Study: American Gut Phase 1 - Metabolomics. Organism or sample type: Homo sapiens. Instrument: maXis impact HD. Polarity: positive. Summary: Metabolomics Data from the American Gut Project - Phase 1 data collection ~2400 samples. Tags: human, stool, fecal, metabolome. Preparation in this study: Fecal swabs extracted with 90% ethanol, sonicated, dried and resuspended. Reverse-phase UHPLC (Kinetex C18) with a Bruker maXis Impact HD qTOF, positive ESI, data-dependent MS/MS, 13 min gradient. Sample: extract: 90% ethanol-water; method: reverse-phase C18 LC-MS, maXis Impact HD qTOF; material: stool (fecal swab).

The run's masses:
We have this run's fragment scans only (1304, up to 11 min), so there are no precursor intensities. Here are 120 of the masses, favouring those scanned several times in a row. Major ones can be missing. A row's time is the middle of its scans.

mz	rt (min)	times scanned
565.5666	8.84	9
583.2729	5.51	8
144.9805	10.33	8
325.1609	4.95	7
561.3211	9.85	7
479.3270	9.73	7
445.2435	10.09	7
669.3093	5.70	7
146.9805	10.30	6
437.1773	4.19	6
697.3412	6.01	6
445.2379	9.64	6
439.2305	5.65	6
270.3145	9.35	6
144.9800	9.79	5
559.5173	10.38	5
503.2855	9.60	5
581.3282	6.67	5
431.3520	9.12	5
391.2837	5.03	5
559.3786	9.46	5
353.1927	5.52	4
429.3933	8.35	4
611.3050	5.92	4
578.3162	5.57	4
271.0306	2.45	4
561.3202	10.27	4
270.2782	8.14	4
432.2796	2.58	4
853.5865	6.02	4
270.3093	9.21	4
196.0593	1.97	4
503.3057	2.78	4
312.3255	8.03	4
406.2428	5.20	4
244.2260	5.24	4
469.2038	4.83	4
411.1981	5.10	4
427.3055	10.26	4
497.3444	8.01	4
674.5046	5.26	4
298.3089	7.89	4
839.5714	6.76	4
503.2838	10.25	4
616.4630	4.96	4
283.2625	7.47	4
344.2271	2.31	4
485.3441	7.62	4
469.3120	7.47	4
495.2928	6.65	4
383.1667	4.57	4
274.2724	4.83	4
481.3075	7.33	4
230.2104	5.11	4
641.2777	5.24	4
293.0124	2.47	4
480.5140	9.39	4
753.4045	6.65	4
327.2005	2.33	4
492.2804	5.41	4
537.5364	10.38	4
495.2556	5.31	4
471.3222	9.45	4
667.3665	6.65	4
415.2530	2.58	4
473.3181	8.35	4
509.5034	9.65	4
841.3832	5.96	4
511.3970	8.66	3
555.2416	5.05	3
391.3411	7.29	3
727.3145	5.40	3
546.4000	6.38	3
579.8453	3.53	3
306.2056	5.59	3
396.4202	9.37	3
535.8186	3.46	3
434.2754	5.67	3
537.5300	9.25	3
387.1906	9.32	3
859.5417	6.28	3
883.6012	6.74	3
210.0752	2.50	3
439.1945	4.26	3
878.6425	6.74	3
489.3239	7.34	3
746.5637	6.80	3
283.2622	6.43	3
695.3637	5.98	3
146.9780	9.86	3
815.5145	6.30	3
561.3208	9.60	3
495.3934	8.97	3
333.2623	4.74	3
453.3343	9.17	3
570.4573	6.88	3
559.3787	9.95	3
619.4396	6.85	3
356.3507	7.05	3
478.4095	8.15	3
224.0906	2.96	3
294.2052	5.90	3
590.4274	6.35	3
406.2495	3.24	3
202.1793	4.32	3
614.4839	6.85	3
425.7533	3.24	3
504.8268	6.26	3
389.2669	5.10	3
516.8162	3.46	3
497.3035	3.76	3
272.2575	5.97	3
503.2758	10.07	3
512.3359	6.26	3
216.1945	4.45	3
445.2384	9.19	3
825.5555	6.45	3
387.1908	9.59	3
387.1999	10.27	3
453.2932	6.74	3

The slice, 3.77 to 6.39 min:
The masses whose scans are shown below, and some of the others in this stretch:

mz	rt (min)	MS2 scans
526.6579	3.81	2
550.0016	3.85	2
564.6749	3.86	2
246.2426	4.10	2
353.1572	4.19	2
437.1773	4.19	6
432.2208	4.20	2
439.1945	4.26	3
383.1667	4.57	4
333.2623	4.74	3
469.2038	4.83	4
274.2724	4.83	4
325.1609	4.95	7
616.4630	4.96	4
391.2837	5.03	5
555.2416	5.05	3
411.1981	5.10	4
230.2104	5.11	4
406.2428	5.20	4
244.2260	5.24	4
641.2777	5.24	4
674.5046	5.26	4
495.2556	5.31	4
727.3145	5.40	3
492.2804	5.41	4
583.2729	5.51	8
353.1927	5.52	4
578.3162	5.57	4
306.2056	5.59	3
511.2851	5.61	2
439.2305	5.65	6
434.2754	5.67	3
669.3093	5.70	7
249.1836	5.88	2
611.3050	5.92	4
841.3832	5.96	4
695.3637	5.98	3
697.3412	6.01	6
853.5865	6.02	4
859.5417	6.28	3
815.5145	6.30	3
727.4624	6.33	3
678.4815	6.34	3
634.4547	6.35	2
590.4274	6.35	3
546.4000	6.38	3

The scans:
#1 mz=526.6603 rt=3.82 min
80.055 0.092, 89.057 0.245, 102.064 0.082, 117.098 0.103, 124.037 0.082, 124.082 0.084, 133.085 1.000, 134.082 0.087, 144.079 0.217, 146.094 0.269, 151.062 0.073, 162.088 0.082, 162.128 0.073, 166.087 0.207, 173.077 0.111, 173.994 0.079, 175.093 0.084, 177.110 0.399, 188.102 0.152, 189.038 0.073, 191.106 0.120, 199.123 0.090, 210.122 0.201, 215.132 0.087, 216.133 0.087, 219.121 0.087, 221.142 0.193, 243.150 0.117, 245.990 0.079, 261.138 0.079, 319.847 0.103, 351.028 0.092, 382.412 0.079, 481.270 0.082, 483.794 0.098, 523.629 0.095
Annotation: Fragments with one fitting formula: 166.087 C9H12NO2+, 162.128 C11H16N+. No confident formula. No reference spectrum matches.

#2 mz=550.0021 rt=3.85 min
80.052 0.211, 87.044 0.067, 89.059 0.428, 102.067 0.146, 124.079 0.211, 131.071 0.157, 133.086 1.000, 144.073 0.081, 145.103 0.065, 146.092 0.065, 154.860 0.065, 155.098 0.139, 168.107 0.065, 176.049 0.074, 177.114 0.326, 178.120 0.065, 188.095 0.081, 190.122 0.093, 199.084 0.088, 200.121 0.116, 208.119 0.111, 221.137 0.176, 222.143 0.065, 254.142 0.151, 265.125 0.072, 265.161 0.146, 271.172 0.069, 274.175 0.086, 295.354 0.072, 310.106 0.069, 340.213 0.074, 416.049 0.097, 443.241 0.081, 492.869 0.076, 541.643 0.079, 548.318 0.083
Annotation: Fragments with one fitting formula: 133.086 C6H13O3+, 131.071 C6H11O3+, 89.059 C4H9O2+, 87.044 C4H7O2+. No confident formula. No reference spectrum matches.

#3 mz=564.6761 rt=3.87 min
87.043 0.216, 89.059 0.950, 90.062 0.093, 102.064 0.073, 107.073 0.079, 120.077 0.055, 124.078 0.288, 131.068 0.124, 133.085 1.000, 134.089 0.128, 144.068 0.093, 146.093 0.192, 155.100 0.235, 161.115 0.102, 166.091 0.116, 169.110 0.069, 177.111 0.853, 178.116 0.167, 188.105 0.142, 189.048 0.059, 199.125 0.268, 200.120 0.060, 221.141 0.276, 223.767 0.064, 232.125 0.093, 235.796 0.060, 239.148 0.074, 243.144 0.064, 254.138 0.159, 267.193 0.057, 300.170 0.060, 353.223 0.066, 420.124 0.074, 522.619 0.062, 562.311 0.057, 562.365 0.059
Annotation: Fragments with one fitting formula: 89.059 C4H9O2+, 87.043 C4H7O2+. No confident formula. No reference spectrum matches.

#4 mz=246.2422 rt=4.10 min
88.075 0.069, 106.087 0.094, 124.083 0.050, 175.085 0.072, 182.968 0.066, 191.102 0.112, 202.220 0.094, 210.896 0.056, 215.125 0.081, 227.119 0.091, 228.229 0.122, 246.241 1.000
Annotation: Ion formula probably C14H32NO2+.

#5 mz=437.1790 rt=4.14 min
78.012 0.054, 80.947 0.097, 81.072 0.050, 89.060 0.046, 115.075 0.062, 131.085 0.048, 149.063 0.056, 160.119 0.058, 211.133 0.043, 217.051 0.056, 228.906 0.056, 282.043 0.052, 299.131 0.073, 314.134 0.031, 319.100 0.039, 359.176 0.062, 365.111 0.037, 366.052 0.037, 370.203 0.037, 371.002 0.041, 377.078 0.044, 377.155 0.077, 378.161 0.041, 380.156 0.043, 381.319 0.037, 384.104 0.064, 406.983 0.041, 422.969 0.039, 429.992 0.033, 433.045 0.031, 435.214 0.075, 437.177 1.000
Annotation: Ion formula probably C20H30NaO9+. A better scan would help confirm this.

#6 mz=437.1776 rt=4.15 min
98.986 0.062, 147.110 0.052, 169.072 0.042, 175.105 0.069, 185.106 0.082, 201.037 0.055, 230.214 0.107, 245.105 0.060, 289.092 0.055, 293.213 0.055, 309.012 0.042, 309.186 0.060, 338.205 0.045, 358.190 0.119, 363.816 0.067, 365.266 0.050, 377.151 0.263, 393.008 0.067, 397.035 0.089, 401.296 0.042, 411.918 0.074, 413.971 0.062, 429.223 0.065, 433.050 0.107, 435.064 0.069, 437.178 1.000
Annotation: Ion formula probably C20H30NaO9+. A better scan would help confirm this.

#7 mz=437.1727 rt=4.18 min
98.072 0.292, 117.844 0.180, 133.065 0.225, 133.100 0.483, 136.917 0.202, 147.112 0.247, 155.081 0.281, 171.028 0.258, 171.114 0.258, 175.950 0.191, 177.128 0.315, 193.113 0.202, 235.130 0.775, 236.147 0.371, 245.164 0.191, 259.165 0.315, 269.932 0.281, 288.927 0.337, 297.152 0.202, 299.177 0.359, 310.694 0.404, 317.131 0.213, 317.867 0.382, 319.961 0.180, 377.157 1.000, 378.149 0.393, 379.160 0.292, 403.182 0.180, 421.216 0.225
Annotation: Fragments with one fitting formula: 147.112 C6H15N2O2+, 133.100 C10H13+. No confident formula. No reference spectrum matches.

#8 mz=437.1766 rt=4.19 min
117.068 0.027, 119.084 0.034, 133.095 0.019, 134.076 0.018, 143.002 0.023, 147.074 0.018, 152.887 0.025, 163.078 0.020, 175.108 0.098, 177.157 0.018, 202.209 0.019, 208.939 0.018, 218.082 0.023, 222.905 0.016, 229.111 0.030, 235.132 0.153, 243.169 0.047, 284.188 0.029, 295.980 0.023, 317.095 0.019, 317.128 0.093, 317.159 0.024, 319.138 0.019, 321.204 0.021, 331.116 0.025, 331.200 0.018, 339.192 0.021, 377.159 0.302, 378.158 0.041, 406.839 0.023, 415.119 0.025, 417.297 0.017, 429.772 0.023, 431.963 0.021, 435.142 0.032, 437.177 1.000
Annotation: Composition C20H30NaO9+; not identified further. A better scan would help confirm this.
Peak formulas, by exact mass: m/z 235.132 C14H19O3+ | m/z 317.159 C15H25O7+ | m/z 319.138 C14H23O8+ | m/z 377.159 C20H25O7+ | m/z 437.177 C20H30NaO9+ precursor

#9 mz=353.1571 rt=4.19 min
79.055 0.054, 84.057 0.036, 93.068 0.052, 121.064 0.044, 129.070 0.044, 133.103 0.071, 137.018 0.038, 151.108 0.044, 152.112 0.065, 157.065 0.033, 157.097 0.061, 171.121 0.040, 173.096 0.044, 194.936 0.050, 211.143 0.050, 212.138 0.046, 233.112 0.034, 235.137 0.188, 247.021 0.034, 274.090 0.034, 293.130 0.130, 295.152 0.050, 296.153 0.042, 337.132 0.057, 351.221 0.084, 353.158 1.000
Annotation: Ion formula probably C16H26NaO7+. A better scan would help confirm this.

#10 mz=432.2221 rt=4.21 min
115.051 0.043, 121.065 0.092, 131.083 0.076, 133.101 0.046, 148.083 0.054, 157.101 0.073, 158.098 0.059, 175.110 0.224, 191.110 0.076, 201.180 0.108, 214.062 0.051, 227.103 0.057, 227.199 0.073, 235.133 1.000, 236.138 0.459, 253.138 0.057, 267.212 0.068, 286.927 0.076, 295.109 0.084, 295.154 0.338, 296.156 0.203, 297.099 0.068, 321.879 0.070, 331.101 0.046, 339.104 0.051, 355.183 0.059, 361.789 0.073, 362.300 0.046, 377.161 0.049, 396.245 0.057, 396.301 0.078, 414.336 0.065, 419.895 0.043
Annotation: Composition C20H34NO9+; not identified further. A better scan would help confirm this.
Peak formulas, by exact mass: m/z 121.065 C8H9O+ | m/z 133.101 C10H13+ | m/z 157.101 C12H13+ | m/z 227.199 C14H27O2+ | m/z 235.133 C14H19O3+ | m/z 295.154 C16H23O5+ | m/z 331.101 C14H19O9+

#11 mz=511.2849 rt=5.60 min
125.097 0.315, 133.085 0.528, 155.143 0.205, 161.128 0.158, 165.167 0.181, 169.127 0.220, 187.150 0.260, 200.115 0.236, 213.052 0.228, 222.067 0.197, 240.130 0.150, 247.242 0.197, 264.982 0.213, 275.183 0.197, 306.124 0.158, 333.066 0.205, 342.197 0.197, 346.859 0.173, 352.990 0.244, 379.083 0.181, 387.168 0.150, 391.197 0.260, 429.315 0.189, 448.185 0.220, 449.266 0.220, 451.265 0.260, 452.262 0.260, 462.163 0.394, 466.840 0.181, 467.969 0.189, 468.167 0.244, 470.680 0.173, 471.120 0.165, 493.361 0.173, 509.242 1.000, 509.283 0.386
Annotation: Precursor loses C2H4O2 to 451.265. Fragments with one fitting formula: 155.143 C10H19O+, 125.097 C8H13O+. No confident formula. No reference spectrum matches.

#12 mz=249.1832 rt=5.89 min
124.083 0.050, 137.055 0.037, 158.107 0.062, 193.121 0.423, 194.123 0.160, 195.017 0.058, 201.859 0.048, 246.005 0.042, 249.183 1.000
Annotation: Ion formula probably C16H25O2+. A better scan would help confirm this.
Peak formulas, by exact mass: m/z 193.121 C12H17O2+ (loss of C4H8) | m/z 249.183 C16H25O2+ precursor

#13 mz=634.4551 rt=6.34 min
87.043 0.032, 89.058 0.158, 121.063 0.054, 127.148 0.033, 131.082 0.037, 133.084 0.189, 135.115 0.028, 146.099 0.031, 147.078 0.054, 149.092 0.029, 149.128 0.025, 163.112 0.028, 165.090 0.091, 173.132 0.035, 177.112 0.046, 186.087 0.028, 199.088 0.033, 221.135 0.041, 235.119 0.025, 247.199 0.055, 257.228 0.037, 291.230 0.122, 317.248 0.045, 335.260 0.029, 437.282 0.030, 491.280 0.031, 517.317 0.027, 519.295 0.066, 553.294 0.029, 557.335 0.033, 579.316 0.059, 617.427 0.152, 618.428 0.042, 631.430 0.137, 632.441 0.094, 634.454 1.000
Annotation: Composition C33H64NO10+; not identified further. A better scan would help confirm this.

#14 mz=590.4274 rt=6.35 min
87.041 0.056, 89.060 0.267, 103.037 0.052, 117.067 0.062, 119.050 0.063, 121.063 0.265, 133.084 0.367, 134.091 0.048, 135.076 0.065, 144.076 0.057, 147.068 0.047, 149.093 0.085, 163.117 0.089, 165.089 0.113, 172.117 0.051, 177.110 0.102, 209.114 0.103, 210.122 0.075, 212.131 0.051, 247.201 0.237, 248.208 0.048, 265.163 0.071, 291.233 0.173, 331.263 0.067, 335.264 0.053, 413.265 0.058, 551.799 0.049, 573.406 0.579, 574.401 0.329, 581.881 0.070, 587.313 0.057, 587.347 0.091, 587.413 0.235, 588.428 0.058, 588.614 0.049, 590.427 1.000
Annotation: Composition C31H60NO9+; not identified further. A better scan would help confirm this.

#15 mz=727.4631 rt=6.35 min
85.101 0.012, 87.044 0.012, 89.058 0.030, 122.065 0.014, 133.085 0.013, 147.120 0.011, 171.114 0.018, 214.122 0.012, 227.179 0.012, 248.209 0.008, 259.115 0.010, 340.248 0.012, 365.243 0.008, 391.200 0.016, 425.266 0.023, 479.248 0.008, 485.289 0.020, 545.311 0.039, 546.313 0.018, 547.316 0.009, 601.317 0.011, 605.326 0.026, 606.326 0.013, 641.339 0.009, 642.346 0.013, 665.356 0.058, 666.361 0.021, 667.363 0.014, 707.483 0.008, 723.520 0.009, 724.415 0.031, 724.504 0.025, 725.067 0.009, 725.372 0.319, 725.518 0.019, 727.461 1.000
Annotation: Ion formula probably C37H68NaO12+. Another ion of the same compound would help confirm this.

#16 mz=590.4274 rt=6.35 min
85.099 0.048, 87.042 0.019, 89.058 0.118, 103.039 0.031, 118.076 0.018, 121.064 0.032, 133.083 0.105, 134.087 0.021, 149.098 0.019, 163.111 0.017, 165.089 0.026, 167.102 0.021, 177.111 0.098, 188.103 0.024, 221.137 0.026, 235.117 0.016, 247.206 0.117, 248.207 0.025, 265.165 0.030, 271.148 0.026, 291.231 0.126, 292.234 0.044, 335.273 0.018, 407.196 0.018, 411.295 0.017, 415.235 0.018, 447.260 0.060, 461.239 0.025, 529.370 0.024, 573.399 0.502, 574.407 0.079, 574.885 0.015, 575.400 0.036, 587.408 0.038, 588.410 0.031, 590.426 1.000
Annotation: Likely formula C31H56O9 ([M+NH4]+, ion C31H60NO9+).
Peak formulas, by exact mass: m/z 103.039 C4H7O3+ | m/z 121.064 C8H9O+ | m/z 247.206 C17H27O+ | m/z 265.165 C12H25O6+ | m/z 271.148 C21H19+ | m/z 291.231 C19H31O2+ | m/z 447.260 C22H39O9+ | m/z 529.370 C29H53O8+ (loss of C2H7NO) | m/z 573.399 C31H57O9+ (loss of NH3) | m/z 590.426 C31H60NO9+ precursor
Candidates for C31H56O9 [M+NH4]+, with the chance of each: CCCCCCC(C)(C)c1ccc(OCCOCCOCCOCCOCCOCCOCCOCCO)cc1: 0.19 | CCCCCCCCCc1ccc(OCCOCCOCCOCCOCCOCCOCCOCCO)cc1: 0.18 | something else: 0.63

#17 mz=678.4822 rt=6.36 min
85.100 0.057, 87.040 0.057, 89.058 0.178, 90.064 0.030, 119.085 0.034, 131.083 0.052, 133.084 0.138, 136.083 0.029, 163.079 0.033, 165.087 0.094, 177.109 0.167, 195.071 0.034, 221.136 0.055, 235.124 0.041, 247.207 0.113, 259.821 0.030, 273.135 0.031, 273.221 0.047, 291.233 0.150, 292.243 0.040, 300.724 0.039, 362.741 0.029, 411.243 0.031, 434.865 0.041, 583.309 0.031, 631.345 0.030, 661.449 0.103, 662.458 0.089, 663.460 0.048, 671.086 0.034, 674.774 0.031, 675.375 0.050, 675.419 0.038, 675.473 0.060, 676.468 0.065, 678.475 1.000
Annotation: Composition C35H68NO11+; not identified further. A better scan would help confirm this.

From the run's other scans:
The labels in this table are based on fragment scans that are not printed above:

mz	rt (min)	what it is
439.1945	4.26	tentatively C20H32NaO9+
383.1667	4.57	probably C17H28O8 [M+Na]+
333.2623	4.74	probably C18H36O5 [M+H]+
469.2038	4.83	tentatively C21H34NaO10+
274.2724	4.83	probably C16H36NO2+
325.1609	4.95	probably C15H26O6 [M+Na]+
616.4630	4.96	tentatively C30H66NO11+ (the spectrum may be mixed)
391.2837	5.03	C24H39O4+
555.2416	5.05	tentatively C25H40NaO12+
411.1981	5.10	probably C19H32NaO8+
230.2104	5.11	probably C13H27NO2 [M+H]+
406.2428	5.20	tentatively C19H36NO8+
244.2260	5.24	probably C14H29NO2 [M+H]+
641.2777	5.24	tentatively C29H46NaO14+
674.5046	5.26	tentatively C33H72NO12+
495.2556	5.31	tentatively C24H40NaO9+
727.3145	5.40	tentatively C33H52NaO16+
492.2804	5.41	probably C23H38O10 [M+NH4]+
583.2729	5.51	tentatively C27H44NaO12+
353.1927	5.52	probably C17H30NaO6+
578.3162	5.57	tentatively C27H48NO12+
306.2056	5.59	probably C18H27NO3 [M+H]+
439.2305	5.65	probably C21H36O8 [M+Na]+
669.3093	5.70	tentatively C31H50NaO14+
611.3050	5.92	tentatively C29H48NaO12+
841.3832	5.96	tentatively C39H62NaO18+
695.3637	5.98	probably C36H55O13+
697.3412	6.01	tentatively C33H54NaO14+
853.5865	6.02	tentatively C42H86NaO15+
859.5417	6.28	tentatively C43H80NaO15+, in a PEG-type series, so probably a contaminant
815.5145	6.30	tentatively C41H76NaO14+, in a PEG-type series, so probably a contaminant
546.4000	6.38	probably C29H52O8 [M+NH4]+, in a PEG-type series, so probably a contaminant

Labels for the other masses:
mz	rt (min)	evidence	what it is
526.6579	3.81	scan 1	not assigned
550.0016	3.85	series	likely an ethoxylated polymer, in a series 44.026 Da apart in neutral mass
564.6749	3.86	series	likely an ethoxylated polymer, in a series 44.026 Da apart in neutral mass
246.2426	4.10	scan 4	tentatively C14H32NO2+
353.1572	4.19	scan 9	tentatively C16H26NaO7+
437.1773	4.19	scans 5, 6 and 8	tentatively C20H30NaO9+
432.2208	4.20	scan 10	probably C20H34NO9+
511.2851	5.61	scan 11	not assigned
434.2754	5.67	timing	probably [M+NH4]+ of the molecule that gives 439.2305 (C21H36O8)
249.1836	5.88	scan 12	tentatively C16H25O2+
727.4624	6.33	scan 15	tentatively C37H68NaO12+, in a PEG-type series, so probably a contaminant
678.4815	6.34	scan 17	probably C35H68NO11+, in a PEG-type series, so probably a contaminant
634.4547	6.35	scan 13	probably C33H64NO10+, in a PEG-type series, so probably a contaminant
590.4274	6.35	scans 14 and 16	probably C31H56O9 [M+NH4]+, in a PEG-type series, so probably a contaminant

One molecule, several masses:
- At 5.65 min, 2 masses probably come from one molecule, C21H36O8: 439.2305 [M+Na]+ and 434.2754 [M+NH4]+.